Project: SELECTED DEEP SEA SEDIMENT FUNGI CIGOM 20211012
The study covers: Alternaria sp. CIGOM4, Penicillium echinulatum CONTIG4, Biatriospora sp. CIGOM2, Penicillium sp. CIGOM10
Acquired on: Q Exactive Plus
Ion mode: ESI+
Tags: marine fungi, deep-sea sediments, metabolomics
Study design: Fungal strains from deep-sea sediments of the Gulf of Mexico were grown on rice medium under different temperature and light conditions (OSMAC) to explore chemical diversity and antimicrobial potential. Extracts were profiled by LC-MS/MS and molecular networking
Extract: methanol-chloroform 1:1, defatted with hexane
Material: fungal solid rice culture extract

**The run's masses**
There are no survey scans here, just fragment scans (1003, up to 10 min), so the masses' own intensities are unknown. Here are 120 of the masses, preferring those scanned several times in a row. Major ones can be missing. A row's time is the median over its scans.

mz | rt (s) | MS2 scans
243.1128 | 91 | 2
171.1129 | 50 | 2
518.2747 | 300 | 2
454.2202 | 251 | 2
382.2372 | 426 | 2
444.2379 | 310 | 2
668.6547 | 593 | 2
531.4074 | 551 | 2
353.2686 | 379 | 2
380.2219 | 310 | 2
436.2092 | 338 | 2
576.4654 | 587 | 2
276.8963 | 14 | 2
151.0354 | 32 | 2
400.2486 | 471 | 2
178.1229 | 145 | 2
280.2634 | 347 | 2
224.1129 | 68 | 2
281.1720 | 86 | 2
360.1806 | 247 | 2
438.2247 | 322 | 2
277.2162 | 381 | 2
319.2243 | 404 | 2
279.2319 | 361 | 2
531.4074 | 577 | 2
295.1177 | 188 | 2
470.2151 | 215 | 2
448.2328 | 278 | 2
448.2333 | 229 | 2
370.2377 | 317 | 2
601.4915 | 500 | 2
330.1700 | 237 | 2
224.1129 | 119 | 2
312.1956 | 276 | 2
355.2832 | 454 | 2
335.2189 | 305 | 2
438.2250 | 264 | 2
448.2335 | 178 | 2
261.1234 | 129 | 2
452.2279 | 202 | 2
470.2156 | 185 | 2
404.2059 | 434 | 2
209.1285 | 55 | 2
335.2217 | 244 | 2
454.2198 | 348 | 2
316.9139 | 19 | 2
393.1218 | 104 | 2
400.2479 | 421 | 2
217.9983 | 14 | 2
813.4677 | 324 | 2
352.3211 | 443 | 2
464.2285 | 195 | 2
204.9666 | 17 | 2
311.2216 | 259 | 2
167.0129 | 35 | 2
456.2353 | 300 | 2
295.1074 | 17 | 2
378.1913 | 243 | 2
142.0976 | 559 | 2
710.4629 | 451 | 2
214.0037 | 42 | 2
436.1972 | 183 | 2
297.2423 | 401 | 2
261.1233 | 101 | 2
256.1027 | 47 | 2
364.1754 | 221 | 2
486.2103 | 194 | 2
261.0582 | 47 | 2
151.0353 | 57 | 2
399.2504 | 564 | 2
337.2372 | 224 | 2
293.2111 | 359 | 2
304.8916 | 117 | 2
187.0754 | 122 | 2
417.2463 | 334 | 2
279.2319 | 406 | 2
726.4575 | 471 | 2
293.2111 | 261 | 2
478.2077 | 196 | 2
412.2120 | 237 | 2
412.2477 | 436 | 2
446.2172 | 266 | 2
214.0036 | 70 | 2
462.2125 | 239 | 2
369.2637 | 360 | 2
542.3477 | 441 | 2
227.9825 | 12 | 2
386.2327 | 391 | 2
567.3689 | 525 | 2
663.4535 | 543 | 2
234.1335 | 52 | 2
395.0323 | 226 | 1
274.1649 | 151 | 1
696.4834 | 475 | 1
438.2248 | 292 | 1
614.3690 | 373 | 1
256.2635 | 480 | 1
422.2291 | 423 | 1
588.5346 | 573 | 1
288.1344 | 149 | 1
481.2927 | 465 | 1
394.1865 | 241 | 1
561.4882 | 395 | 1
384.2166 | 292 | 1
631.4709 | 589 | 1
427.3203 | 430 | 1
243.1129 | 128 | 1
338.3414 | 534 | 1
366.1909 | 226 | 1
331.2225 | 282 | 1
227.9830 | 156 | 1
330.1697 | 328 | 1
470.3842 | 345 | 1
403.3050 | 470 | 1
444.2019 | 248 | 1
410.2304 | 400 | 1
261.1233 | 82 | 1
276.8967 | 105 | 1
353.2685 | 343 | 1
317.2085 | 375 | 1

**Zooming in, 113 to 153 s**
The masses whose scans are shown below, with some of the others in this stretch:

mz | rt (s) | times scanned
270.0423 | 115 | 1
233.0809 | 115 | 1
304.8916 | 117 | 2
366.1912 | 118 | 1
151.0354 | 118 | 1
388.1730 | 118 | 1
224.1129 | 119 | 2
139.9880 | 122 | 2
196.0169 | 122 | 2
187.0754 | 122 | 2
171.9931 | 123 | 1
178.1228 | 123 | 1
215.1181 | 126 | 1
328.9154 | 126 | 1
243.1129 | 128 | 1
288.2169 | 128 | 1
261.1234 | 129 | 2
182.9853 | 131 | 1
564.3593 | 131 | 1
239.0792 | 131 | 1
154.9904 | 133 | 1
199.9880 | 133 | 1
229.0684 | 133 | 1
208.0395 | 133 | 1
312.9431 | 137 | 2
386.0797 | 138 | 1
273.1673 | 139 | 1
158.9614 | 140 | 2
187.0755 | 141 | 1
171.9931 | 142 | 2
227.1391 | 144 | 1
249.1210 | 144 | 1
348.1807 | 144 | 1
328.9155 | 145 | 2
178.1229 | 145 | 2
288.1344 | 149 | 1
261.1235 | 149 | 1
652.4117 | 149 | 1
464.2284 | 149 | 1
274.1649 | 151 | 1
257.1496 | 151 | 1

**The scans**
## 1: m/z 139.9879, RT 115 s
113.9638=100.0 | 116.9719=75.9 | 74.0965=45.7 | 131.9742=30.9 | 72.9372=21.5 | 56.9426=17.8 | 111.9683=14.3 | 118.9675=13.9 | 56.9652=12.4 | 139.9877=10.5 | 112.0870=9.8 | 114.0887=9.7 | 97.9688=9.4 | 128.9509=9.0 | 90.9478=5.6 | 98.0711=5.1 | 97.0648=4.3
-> Reads as inorganic or metal-containing ion. (p = 0.80)

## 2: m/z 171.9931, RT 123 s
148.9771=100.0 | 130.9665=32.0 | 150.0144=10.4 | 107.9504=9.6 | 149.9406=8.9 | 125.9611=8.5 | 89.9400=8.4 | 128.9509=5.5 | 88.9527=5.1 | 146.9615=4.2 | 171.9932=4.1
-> Reads as inorganic or metal-containing ion. (p = 0.80)

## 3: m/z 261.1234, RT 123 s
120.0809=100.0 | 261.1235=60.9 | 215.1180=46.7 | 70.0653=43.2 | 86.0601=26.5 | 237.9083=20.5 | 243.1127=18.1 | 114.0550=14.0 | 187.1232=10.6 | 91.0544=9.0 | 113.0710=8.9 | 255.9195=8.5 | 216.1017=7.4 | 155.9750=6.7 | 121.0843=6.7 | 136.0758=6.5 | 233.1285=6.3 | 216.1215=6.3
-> [M+H]+ of C14H16N2O3; probably cyclo(-L-Phe-D-6-Hyp), O=C1C(Cc2ccccc2)N=C(O)C2(O)CCCN12 or a near isomer. (p = 0.71).
Candidates for C14H16N2O3 [M+H]+, with the chance of each: cyclo(-L-Phe-D-6-Hyp), O=C1C(Cc2ccccc2)N=C(O)C2(O)CCCN12, p=0.19 | cyclo(Phe-4-Hyp), O=C1C(Cc2ccccc2)N=C(O)C2CC(O)CN12, p=0.04 | 3S-hydroxylcyclo(S-Pro-S-Phe), O=C1NC(Cc2ccccc2)C(=O)N2C(O)CCC12, p=0.03 | something else, p=0.74

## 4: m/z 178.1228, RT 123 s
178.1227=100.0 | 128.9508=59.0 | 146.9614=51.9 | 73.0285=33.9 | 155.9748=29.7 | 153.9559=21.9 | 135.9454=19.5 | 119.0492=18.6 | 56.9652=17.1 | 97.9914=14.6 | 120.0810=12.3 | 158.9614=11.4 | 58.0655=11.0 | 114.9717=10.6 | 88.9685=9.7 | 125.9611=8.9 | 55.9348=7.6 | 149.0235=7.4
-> Peaks explained: 120.0810 C8H10N+, 119.0492 C8H7O+. Composition C11H16NO+; not identified further. Much of the strong signal is not assigned to this ion.

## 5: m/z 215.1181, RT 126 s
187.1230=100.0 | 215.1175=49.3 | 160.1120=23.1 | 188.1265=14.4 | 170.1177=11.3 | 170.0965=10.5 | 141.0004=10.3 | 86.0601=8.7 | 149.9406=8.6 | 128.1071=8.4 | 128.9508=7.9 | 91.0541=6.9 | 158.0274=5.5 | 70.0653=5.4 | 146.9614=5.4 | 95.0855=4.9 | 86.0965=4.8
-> Fragment formulas: 187.1230 C12H15N2+, 170.0965 C12H12N+, 160.1120 C11H14N+. Ion C13H15N2O+, likely [M+H]+ of C13H14N2O; structure open. (p = 0.75)

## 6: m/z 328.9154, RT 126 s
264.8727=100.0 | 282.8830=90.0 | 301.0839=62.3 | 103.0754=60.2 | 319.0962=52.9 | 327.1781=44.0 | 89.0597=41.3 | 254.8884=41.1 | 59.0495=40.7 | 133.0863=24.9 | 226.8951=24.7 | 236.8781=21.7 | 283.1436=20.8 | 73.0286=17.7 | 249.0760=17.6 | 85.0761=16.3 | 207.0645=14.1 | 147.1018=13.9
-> Reads as inorganic or metal-containing ion. This scan alone may not settle the call. (p = 0.78)

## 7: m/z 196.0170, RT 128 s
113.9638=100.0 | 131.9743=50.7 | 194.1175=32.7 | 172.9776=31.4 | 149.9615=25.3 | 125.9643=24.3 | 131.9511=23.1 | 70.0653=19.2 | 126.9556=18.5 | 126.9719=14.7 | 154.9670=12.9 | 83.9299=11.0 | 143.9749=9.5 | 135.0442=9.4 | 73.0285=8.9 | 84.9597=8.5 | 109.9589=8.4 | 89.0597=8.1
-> Reads as inorganic or metal-containing ion. (p = 0.80)

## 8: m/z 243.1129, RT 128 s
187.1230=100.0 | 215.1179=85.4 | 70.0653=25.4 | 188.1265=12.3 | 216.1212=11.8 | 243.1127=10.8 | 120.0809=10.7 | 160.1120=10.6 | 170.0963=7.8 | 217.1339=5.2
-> Elutes with scan 3, and the two masses fit one molecule, C14H16N2O3, as [M+H]+ there and [M+H-H2O]+ here. So this ion is probably C14H15N2O2+.

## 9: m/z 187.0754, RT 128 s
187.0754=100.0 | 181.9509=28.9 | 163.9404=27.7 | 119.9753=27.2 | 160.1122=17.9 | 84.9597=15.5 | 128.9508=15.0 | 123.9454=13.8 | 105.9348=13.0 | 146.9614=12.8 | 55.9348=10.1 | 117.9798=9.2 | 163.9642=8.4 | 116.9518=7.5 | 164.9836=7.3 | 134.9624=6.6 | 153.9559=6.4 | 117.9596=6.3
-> Reads as inorganic or metal-containing ion. (p = 0.80)

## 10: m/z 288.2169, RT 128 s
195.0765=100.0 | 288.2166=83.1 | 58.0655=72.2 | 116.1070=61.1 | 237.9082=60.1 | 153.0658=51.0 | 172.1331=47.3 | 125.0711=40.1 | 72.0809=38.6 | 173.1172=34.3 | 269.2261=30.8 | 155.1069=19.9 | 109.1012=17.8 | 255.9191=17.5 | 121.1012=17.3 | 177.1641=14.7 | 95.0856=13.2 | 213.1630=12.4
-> Best ion formula, uncertain: C15H30NO4+. (p = 0.82)

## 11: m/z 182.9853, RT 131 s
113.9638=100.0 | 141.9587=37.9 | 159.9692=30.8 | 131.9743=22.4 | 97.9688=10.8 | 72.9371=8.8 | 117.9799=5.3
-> Reads as inorganic or metal-containing ion. (p = 0.80)

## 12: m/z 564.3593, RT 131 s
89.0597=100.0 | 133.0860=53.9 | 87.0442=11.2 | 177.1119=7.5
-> Peaks explained: 133.0860 C6H13O3+, 89.0597 C4H9O2+. C24H50O13, [M+NH4]+: dodecaethylene glycol or an isomer (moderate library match). C(COCCOCCO)OCCOCCOCCOCCOCCOCCOCCOCCOCCO

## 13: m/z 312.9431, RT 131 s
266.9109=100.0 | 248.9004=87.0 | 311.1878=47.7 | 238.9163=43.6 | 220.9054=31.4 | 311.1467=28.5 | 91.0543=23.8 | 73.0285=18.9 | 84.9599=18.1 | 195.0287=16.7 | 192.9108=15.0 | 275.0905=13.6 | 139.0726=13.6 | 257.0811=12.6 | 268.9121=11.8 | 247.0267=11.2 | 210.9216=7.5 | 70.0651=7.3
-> Reads as inorganic or metal-containing ion. (p = 0.80)

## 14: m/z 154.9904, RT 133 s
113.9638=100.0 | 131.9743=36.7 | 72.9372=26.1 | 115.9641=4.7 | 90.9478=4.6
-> Reads as inorganic or metal-containing ion. (p = 0.80)

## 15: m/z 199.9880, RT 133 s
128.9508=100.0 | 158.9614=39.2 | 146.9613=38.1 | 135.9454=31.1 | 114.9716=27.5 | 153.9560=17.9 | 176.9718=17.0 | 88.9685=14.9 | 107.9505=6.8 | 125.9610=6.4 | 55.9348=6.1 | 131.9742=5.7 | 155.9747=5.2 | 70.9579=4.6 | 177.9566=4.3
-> Reads as inorganic or metal-containing ion. (p = 0.80)

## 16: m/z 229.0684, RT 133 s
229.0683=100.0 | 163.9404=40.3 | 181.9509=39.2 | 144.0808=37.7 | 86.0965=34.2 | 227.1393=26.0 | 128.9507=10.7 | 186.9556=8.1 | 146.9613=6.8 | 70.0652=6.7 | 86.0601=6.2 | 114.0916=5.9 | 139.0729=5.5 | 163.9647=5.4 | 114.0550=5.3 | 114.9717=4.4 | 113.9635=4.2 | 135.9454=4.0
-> Fragments with one fitting formula: 86.0601 C4H8NO+, 70.0652 C4H8N+. Possible markers: 70.0652 (proline immonium).

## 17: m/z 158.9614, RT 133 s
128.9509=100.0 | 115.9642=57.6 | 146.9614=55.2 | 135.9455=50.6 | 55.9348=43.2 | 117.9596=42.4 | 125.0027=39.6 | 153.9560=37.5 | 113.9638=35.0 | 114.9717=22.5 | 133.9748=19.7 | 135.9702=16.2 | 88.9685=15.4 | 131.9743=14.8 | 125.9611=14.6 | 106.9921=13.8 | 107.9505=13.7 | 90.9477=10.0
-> Reads as salt cluster ion. (p = 0.80)

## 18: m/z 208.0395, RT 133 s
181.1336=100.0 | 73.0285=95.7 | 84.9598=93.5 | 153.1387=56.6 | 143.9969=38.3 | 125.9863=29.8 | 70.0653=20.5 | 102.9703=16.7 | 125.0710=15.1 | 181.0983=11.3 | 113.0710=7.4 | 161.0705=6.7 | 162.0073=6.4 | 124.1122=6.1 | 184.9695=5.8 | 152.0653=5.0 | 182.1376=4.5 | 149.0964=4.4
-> Fragments with one fitting formula: 113.0710 C5H9N2O+, 73.0285 C3H5O2+, 70.0653 C4H8N+. Possible markers: 70.0653 (proline immonium).

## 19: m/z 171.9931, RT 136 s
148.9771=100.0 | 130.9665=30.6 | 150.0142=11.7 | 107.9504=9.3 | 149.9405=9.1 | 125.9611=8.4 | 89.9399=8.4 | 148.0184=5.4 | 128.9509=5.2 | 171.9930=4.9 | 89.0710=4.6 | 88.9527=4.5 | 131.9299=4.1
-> Reads as inorganic or metal-containing ion. (p = 0.80)

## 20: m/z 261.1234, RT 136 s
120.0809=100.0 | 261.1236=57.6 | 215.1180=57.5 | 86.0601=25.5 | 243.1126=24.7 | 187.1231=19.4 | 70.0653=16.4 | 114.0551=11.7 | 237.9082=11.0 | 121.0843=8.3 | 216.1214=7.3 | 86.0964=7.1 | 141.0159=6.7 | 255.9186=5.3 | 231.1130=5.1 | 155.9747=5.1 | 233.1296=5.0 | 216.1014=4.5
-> Peaks explained: 243.1126 C14H15N2O2+, 215.1180 C13H15N2O+, 120.0809 C8H10N+, 86.0601 C4H8NO+. [M+H]+ of C14H16N2O3; probably cyclo(-L-Phe-D-6-Hyp), O=C1C(Cc2ccccc2)N=C(O)C2(O)CCCN12 or a near isomer. (p = 0.71). Likely class: Carboxylic acids and derivatives.
Candidates for C14H16N2O3 [M+H]+, with the chance of each: cyclo(-L-Phe-D-6-Hyp), O=C1C(Cc2ccccc2)N=C(O)C2(O)CCCN12, p=0.19 | cyclo(Phe-4-Hyp), O=C1C(Cc2ccccc2)N=C(O)C2CC(O)CN12, p=0.04 | 3S-hydroxylcyclo(S-Pro-S-Phe), O=C1NC(Cc2ccccc2)C(=O)N2C(O)CCC12, p=0.03 | something else, p=0.74

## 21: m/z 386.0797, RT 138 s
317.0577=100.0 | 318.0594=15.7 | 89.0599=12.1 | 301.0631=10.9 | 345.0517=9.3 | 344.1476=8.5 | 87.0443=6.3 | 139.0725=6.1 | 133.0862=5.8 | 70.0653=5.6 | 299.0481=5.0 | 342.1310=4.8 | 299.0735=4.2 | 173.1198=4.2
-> Fragments with one fitting formula: 133.0862 C6H13O3+, 89.0599 C4H9O2+, 87.0443 C4H7O2+, 70.0653 C4H8N+.

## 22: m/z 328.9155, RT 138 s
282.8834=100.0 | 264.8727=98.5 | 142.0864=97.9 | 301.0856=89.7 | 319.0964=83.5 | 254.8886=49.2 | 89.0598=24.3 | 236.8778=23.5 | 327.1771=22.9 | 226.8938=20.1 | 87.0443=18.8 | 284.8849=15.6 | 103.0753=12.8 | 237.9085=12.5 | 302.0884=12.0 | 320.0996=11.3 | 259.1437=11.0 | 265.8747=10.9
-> Reads as inorganic or metal-containing ion. This scan alone may not settle the call. (p = 0.77)

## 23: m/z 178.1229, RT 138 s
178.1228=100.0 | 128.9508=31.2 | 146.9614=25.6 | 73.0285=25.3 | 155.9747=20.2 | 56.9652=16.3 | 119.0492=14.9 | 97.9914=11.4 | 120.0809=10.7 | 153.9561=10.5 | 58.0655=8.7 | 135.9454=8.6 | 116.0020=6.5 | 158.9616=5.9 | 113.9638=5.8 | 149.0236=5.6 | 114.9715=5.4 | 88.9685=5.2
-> Best ion formula, uncertain: C11H16NO+. Much of the strong signal is not assigned to this ion.

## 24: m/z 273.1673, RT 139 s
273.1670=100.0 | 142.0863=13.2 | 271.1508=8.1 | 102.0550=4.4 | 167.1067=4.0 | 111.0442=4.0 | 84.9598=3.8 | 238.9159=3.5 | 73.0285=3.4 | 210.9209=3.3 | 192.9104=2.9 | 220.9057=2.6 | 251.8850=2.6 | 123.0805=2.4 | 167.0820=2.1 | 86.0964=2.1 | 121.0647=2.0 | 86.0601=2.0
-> Fragments with one fitting formula: 86.0964 C5H12N+, 86.0601 C4H8NO+, 73.0285 C3H5O2+. Possible markers: 86.0964 (leucine or isoleucine immonium).

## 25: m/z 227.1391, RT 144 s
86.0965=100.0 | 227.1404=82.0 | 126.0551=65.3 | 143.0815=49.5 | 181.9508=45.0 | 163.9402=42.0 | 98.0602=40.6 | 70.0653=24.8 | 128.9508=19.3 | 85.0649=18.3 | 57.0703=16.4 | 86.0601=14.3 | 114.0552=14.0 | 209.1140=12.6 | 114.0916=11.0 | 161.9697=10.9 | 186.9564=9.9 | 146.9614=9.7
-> Fragments: 143.0815 C6H11N2O2+, 126.0551 C6H8NO2+, 98.0602 C5H8NO+, 86.0965 C5H12N+, 85.0649 C5H9O+, 70.0653 C4H8N+. Ion C11H19N2O3+, likely [M+H]+ of C11H18N2O3; structure open. (p = 0.70)

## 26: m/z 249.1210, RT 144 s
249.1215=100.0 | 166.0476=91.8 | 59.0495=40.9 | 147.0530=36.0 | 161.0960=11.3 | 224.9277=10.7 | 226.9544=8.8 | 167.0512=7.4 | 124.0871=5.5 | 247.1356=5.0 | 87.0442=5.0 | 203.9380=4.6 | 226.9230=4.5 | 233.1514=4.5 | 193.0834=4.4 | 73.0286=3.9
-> Elutes with scan 25, and together they fit one molecule, C11H18N2O3, as [M+H]+ there and [M+Na]+ here. The ion is then C11H18N2NaO3+.
Candidates for C11H18N2O3 [M+Na]+, with the chance of each: pentobarbital, CCCC(C)C1(CC)C(=O)NC(=O)NC1=O, p=0.07 | Amobarbital, CCC1(CCC(C)C)C(=O)N=C(O)NC1=O, p=0.03 | something else, p=0.90

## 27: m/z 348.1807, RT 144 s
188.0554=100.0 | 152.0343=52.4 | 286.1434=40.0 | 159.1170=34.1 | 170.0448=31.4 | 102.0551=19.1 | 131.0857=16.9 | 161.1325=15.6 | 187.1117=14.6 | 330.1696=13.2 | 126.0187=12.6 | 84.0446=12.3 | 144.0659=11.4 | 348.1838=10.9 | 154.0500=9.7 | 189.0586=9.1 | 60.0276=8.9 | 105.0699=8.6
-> Assigned ions: 286.1434 C17H20NO3+, 188.0554 C7H10NO5+, 170.0448 C7H8NO4+, 152.0343 C7H6NO3+, 131.0857 C10H11+, 102.0551 C4H8NO2+. Ion C19H26NO5+, likely [M+H]+ of C19H25NO5; structure open. (p = 0.91)

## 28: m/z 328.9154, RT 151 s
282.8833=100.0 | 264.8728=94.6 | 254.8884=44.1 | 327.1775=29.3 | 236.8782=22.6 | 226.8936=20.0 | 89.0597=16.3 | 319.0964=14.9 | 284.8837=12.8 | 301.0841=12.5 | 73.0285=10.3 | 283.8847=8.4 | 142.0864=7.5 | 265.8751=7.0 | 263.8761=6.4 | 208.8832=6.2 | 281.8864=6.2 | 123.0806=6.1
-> Reads as inorganic or metal-containing ion. (p = 0.80)

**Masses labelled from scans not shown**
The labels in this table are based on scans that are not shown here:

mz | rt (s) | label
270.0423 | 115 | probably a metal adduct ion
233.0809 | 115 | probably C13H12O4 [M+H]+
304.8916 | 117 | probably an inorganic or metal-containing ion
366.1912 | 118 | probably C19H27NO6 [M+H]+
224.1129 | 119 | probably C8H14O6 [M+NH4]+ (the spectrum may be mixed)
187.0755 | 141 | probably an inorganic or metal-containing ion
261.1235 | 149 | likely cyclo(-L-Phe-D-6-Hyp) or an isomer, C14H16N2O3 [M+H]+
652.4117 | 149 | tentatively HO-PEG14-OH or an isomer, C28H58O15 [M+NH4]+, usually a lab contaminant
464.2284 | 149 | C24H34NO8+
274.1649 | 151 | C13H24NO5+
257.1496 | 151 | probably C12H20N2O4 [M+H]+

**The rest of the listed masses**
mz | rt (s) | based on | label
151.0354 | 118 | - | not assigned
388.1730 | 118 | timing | probably [M+Na]+ of the molecule that gives 366.1912 (C19H27NO6)
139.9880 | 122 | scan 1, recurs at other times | probably an inorganic or metal-containing ion (perhaps background, or a peak's tail)
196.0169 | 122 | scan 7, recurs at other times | probably an inorganic or metal-containing ion (perhaps background, or a peak's tail)
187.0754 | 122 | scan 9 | probably an inorganic or metal-containing ion
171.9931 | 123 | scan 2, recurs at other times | probably an inorganic or metal-containing ion (perhaps background, or a peak's tail)
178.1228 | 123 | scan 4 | probably C11H16NO+ (the spectrum may be mixed)
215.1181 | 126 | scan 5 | probably C13H14N2O [M+H]+
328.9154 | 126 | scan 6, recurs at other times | probably an inorganic or metal-containing ion (perhaps background, or a peak's tail)
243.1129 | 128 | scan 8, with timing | probably [M+H-H2O]+ of the molecule that gives 261.1234 (likely cyclo(-L-Phe-D-6-Hyp) or an isomer)
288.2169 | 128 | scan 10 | tentatively C15H30NO4+
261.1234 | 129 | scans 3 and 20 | likely cyclo(-L-Phe-D-6-Hyp) or an isomer, C14H16N2O3 [M+H]+
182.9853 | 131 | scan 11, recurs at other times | probably an inorganic or metal-containing ion (perhaps background, or a peak's tail)
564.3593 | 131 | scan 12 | tentatively dodecaethylene glycol or an isomer, C24H50O13 [M+NH4]+, usually a lab contaminant
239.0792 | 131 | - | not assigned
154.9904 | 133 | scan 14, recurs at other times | probably an inorganic or metal-containing ion (perhaps background, or a peak's tail)
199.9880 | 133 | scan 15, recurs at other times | probably an inorganic or metal-containing ion (perhaps background, or a peak's tail)
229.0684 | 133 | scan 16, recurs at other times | not assigned (perhaps background, or a peak's tail)
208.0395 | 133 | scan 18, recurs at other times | not assigned (perhaps background, or a peak's tail)
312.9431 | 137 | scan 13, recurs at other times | probably an inorganic or metal-containing ion (perhaps background, or a peak's tail)
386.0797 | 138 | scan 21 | not assigned
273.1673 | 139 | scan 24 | not assigned
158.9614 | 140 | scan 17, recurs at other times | probably a salt cluster ion (perhaps background, or a peak's tail)
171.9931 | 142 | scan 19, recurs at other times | probably an inorganic or metal-containing ion (perhaps background, or a peak's tail)
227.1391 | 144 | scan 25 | probably C11H18N2O3 [M+H]+
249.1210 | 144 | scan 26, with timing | probably [M+Na]+ of the molecule that gives 227.1391 (C11H18N2O3)
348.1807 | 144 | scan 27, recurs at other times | probably C19H25NO5 [M+H]+ (perhaps background, or a peak's tail)
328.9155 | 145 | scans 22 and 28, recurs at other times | probably an inorganic or metal-containing ion (perhaps background, or a peak's tail)
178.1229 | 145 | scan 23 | tentatively C11H16NO+ (the spectrum may be mixed)
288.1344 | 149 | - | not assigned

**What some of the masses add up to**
- At 118 s, 2 masses probably come from one molecule, C19H27NO6: 366.1912 [M+H]+ and 388.1730 [M+Na]+.
- At 129 s, 2 masses probably come from one molecule, likely cyclo(-L-Phe-D-6-Hyp) or an isomer (C14H16N2O3): 261.1234 [M+H]+ and 243.1129 [M+H-H2O]+.
- At 144 s, 2 masses probably come from one molecule, C11H18N2O3: 227.1391 [M+H]+ and 249.1210 [M+Na]+.